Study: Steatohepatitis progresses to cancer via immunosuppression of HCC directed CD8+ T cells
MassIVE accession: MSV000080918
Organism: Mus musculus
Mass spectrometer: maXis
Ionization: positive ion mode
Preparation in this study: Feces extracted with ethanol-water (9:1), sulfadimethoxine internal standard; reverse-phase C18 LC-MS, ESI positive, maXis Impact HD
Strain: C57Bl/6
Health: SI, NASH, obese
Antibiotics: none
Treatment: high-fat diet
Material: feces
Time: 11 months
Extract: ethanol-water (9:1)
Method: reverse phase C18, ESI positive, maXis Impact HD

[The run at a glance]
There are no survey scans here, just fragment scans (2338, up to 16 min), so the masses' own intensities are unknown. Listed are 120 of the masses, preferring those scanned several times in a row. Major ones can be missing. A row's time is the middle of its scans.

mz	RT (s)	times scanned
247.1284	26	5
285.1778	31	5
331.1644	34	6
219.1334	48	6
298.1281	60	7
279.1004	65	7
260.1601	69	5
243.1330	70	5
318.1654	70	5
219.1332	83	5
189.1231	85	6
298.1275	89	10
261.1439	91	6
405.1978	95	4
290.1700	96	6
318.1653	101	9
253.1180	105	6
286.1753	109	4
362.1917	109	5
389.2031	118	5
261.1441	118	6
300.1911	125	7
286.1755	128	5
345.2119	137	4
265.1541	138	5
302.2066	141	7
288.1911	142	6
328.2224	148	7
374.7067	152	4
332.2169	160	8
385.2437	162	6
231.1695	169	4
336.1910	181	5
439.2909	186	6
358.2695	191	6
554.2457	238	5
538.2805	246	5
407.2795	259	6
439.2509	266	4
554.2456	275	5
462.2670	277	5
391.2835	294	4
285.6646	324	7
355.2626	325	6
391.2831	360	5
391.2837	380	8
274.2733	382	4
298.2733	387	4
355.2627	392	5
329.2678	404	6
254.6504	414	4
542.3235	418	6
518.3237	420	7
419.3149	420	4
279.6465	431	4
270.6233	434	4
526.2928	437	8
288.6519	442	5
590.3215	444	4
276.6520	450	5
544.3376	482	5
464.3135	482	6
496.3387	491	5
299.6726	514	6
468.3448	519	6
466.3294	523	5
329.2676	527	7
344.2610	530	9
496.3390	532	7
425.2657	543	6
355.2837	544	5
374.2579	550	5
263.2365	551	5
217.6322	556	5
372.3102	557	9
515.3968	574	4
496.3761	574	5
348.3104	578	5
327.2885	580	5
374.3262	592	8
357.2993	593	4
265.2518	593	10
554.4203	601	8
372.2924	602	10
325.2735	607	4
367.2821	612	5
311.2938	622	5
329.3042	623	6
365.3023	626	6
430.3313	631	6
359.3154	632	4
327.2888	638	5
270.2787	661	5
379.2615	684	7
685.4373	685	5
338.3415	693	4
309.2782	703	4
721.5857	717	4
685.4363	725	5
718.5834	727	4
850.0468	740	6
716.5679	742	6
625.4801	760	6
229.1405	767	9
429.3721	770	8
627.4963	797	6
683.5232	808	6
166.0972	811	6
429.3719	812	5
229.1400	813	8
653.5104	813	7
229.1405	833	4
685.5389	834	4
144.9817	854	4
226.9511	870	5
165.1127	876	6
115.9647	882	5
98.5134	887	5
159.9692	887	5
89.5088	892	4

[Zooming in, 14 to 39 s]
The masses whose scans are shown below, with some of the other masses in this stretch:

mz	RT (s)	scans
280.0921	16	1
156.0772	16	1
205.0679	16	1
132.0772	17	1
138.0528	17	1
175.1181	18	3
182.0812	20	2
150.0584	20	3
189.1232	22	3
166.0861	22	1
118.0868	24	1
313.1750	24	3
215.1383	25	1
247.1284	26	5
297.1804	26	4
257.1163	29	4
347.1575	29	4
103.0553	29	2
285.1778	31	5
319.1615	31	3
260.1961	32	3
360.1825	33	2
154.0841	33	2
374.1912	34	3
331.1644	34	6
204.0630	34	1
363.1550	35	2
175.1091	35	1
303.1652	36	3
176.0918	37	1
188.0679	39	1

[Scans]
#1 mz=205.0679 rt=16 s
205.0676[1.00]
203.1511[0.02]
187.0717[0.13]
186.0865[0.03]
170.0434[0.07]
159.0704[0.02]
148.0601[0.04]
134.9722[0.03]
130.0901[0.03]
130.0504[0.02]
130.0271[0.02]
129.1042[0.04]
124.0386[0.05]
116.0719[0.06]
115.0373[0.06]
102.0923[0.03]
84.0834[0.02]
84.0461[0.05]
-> Small ions: 130.0504 C5H8NO3+.

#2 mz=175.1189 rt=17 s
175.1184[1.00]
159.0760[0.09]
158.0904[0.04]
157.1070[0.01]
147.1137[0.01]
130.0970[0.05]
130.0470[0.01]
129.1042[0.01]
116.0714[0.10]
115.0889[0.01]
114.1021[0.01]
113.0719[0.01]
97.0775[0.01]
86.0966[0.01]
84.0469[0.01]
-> [M+H]+ of C6H14N4O2, probably Arginine, NC(N)=NCCCC(N)C(=O)O. Confidence 0.74. Likely class: Carboxylic acids and derivatives.
Possible structures for C6H14N4O2 [M+H]+ (probability): Arginine, NC(N)=NCCCC(N)C(=O)O 0.74; something else 0.26
Peak assignments: m/z 86.0966 C5H12N+; m/z 113.0719 C5H9N2O+; m/z 114.1021 C5H12N3+; m/z 116.0714 C5H10NO2+ from *CCCC(N)C(=O)O; m/z 130.0970 C5H12N3O+; m/z 175.1184 C6H15N4O2+ (precursor)

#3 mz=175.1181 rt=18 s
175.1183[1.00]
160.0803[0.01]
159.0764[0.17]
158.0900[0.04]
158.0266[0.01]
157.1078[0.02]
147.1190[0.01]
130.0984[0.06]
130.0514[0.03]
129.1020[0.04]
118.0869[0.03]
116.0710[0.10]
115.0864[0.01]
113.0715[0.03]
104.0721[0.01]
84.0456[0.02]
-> Composition C6H15N4O2+; not identified further.

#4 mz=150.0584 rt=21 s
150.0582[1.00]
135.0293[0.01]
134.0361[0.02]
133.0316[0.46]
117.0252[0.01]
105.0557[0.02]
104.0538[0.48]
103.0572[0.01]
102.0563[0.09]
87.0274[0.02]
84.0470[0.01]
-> [M+H]+ of C5H11NO2S, probably Methionine, CSCCC(N)C(=O)O. Confidence 0.81. Likely class: Carboxylic acids and derivatives. This scan alone may not settle the call.
Possible structures for C5H11NO2S [M+H]+ (probability): Methionine, CSCCC(N)C(=O)O 0.81; something else 0.19
Peak assignments: m/z 104.0538 C4H10NS+; m/z 133.0316 C5H9O2S+; m/z 150.0582 C5H12NO2S+ (precursor)

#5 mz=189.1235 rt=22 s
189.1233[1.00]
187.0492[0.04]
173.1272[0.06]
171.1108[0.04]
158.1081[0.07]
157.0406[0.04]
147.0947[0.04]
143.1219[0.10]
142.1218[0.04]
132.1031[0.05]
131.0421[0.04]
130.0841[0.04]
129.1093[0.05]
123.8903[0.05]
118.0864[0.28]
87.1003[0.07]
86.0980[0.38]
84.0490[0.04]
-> Likely formula C8H16N2O3 ([M+H]+, ion C8H17N2O3+).

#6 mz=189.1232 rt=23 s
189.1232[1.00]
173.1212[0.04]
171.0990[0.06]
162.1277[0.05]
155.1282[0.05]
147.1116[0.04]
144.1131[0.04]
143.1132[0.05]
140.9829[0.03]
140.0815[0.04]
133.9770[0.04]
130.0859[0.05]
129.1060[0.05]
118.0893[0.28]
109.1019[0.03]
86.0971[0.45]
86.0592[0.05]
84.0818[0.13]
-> Likely formula C8H16N2O3 ([M+H]+, ion C8H17N2O3+). Confidence 0.89. Likely class: Carboxylic acids and derivatives.
Peak assignments: m/z 84.0818 C5H10N+; m/z 86.0592 C4H8NO+; m/z 86.0971 C5H12N+; m/z 130.0859 C6H12NO2+; m/z 189.1232 C8H17N2O3+ (precursor)

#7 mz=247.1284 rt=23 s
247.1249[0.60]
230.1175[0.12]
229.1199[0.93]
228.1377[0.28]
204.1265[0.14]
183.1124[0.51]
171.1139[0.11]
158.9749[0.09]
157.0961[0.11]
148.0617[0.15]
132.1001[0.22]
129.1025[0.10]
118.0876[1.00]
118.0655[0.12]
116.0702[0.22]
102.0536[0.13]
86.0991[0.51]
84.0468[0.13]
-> Neutral losses: CH2O2 + H2O to 183.1124. Small ions: 148.0617 C6H6N5+, 129.1025 C6H13N2O+, 118.0655 C8H8N+, 116.0702 C5H10NO2+.

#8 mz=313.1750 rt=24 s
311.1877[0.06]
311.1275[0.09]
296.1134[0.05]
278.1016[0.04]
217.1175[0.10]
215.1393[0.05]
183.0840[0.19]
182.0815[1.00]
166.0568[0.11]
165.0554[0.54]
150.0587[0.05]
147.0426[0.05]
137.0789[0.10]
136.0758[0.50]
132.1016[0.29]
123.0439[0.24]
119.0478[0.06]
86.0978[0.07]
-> Small ions: 136.0758 C8H10NO+. Often a marker: 136.0758 (tyrosine immonium); isomers are possible. Candidate ion formulas, none certain: C15H25N2O5+ 0.38.

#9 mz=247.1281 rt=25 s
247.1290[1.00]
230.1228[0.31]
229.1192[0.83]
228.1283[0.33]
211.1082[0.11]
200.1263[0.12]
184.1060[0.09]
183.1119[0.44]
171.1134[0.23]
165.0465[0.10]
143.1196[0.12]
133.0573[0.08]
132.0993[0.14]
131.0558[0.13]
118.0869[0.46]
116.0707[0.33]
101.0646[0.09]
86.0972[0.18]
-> Likely formula C10H18N2O5 ([M+H]+, ion C10H19N2O5+). Confidence 0.82. Likely class: Carboxylic acids and derivatives.
Possible structures for C10H18N2O5 [M+H]+ (probability): gamma-glutamylvaline, CC(C)C(NC(=O)CCC(N)C(=O)O)C(=O)O 0.14; something else 0.86
Peak assignments: m/z 86.0972 C5H12N+; m/z 116.0707 C5H10NO2+; m/z 118.0869 C5H12NO2+; m/z 171.1134 C8H15N2O2+; m/z 211.1082 C10H15N2O3+; m/z 229.1192 C10H17N2O4+; m/z 247.1290 C10H19N2O5+ (precursor)

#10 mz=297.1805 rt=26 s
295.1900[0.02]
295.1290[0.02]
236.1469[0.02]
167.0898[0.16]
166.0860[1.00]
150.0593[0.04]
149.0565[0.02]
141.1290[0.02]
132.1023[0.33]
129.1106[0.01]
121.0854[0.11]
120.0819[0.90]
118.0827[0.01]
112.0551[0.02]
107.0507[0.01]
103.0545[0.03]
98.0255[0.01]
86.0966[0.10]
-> Small ions: 132.1023 C6H14NO2+, 86.0966 C5H12N+.

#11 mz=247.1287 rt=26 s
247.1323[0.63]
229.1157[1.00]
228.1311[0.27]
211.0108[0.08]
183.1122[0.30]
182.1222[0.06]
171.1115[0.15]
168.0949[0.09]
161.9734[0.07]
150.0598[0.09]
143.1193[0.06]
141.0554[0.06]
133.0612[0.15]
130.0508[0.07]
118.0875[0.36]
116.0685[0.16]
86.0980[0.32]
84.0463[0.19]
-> Neutral losses: CH2O2 + H2O to 183.1122, C5H7NO3 to 118.0875. Small ions: 141.0554 C7H9O3+.

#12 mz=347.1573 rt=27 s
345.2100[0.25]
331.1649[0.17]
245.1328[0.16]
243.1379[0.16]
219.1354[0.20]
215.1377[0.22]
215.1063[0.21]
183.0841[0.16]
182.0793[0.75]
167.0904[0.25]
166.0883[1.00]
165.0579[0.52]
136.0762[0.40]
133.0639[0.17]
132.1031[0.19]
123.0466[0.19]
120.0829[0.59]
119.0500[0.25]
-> Small ions: 136.0762 C8H10NO+. Often a marker: 136.0762 (tyrosine immonium); isomers are possible.

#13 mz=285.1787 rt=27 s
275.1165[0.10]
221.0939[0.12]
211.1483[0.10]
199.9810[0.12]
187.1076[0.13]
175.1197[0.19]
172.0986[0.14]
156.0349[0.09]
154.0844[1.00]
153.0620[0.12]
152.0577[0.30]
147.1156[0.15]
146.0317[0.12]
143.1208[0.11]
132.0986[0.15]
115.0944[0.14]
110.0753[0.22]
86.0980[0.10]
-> Best ion formula, uncertain: C12H26N2NaO4+. This scan alone may not settle the call.

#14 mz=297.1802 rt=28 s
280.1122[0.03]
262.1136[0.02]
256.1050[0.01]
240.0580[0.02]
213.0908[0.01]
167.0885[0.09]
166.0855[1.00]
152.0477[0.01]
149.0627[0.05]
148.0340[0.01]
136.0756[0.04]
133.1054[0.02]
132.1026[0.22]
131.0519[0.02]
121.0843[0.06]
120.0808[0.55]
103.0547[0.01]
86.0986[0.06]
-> Small ions: 132.1026 C6H14NO2+, 120.0808 C8H10N+. Often a marker: 120.0808 (phenylalanine immonium); isomers are possible.

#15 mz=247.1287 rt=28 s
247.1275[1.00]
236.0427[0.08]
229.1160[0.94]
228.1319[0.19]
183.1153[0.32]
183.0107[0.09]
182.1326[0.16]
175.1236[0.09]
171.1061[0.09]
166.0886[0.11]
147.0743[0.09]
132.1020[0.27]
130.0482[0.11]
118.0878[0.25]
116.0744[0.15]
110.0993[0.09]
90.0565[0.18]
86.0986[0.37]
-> Neutral losses: C5H7NO3 to 118.0878. Small ions: 132.1020 C6H14NO2+.

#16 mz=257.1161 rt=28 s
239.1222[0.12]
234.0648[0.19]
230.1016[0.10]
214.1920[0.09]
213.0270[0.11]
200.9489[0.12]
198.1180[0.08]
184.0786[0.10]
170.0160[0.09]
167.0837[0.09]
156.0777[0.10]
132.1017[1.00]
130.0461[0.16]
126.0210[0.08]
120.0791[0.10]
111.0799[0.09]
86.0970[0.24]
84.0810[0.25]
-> Small ions: 86.0970 C5H12N+, 84.0810 C5H10N+. Often a marker: 86.0970 (leucine or isoleucine immonium), 84.0810 (lysine or pipecolate immonium); isomers are possible.

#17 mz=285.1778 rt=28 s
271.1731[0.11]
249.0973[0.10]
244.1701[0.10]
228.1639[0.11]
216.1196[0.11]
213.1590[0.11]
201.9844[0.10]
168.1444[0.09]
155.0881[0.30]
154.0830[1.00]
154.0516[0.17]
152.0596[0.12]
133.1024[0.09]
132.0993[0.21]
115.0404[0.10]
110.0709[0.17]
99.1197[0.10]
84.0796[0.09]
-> Best ion formula, uncertain: C12H26N2NaO4+. This scan alone may not settle the call. Confidence 0.70.
Peak assignments: m/z 154.0830 C6H13NNaO2+; m/z 213.1590 C11H21N2O2+

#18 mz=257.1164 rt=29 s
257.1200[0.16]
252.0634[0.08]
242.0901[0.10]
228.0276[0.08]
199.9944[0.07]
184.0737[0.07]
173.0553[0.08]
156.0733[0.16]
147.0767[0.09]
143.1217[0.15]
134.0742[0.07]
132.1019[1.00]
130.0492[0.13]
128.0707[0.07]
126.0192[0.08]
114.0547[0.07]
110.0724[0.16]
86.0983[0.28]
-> Small ions: 132.1019 C6H14NO2+.

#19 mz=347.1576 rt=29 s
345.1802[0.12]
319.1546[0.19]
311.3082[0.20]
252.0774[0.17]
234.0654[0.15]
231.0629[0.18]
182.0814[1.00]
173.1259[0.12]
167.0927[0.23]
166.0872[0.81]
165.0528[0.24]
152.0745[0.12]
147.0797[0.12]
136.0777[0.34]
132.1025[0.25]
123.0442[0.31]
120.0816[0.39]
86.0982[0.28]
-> Small ions: 132.1025 C6H14NO2+, 123.0442 C7H7O2+.

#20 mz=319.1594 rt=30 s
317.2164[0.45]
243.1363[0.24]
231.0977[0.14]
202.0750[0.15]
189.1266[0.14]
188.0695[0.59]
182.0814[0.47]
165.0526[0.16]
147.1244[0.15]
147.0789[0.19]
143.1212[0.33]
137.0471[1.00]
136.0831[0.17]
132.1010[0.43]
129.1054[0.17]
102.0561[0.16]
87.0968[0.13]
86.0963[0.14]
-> Small ions: 147.1244 C5H15N4O+, 86.0963 C5H12N+.

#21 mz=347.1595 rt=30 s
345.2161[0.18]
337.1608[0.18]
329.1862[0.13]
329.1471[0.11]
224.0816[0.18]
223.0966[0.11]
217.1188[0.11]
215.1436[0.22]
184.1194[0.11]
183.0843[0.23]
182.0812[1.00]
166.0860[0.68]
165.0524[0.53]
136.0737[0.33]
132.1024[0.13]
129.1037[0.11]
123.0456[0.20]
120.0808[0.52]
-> Likely formula C18H22N2O5 ([M+H]+, ion C18H23N2O5+). Confidence 0.77. Likely class: Carboxylic acids and derivatives.
Possible structures for C18H19NO5 [M+NH4]+ (probability): O=C(CCc1ccc(O)cc1)NC(Cc1ccc(O)cc1)C(=O)O (in silico) 0.11; something else 0.89
Peak assignments: m/z 120.0808 C8H10N+; m/z 132.1024 C6H14NO2+; m/z 166.0860 C9H12NO2+; m/z 182.0812 C9H12NO3+; m/z 215.1436 C15H19O+; m/z 217.1188 C9H17N2O4+; m/z 223.0966 C12H15O4+

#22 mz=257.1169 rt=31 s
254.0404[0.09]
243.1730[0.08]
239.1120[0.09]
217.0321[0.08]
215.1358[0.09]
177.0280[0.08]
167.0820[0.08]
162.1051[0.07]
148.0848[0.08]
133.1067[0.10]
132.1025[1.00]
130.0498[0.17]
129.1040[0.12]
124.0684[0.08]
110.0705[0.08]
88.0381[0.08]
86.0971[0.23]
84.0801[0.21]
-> Small ions: 132.1025 C6H14NO2+, 86.0971 C5H12N+. Often a marker: 86.0971 (leucine or isoleucine immonium); isomers are possible.

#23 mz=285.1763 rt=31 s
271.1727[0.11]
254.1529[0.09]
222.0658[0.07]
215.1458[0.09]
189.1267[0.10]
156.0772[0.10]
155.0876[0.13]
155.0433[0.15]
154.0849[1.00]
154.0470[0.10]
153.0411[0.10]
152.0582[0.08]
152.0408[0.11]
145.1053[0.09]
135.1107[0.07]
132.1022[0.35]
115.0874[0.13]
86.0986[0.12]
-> No confident match or formula.

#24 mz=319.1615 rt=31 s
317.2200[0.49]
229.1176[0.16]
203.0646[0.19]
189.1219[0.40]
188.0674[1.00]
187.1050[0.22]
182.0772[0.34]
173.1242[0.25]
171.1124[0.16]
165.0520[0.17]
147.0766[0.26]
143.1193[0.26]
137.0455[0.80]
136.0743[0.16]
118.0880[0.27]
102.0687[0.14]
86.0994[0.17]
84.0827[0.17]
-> Best ion formula, uncertain: C15H24N2NaO4+. Another ion of the same compound would help confirm this.

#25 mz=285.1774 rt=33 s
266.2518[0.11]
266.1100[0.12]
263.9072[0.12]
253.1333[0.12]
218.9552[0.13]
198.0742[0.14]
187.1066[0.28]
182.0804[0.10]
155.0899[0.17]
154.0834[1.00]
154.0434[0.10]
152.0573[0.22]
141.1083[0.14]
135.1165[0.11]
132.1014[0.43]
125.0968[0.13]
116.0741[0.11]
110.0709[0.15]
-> Best ion formula, uncertain: C12H26N2NaO4+. This scan alone may not settle the call. Confidence 0.66.
Peak assignments: m/z 125.0968 C8H13O+; m/z 132.1014 C6H14NO2+; m/z 135.1165 C10H15+; m/z 154.0834 C6H13NNaO2+; m/z 198.0742 C7H13NNaO4+

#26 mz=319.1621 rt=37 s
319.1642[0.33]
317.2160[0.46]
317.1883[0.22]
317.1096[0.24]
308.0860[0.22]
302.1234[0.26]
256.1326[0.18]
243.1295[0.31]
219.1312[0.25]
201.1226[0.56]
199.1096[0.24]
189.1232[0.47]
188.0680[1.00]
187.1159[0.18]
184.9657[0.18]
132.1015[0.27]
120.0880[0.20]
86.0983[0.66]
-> Best ion formula, uncertain: C15H24N2NaO4+.

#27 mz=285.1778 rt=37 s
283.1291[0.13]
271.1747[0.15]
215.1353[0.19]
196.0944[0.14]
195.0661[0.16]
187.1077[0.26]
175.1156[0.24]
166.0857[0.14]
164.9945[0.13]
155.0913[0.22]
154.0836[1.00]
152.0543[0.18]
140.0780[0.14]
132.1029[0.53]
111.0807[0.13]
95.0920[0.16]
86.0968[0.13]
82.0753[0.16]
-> Best ion formula, uncertain: C12H26N2NaO4+. This scan alone may not settle the call.

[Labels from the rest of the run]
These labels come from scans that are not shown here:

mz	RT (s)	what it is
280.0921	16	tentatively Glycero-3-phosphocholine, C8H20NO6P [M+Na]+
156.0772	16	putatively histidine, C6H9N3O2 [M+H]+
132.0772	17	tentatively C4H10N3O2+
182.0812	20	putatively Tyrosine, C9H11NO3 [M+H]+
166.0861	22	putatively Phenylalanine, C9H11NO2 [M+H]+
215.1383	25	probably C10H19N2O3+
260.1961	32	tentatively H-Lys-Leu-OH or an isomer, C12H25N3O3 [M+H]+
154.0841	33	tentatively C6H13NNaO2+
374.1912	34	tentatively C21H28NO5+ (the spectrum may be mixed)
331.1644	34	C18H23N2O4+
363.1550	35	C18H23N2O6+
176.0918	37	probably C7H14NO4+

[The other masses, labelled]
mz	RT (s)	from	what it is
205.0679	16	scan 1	unlabelled
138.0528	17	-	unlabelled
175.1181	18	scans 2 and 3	likely Arginine, C6H14N4O2 [M+H]+
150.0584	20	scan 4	likely Methionine, C5H11NO2S [M+H]+
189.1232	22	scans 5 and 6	probably C8H16N2O3 [M+H]+
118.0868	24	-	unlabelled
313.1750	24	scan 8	unlabelled
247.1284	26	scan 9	probably C10H18N2O5 [M+H]+
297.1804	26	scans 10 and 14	unlabelled
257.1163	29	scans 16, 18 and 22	unlabelled
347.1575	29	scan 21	probably C18H22N2O5 [M+H]+
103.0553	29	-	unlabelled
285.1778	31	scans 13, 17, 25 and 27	tentatively C12H26N2NaO4+
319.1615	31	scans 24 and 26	tentatively C15H24N2NaO4+
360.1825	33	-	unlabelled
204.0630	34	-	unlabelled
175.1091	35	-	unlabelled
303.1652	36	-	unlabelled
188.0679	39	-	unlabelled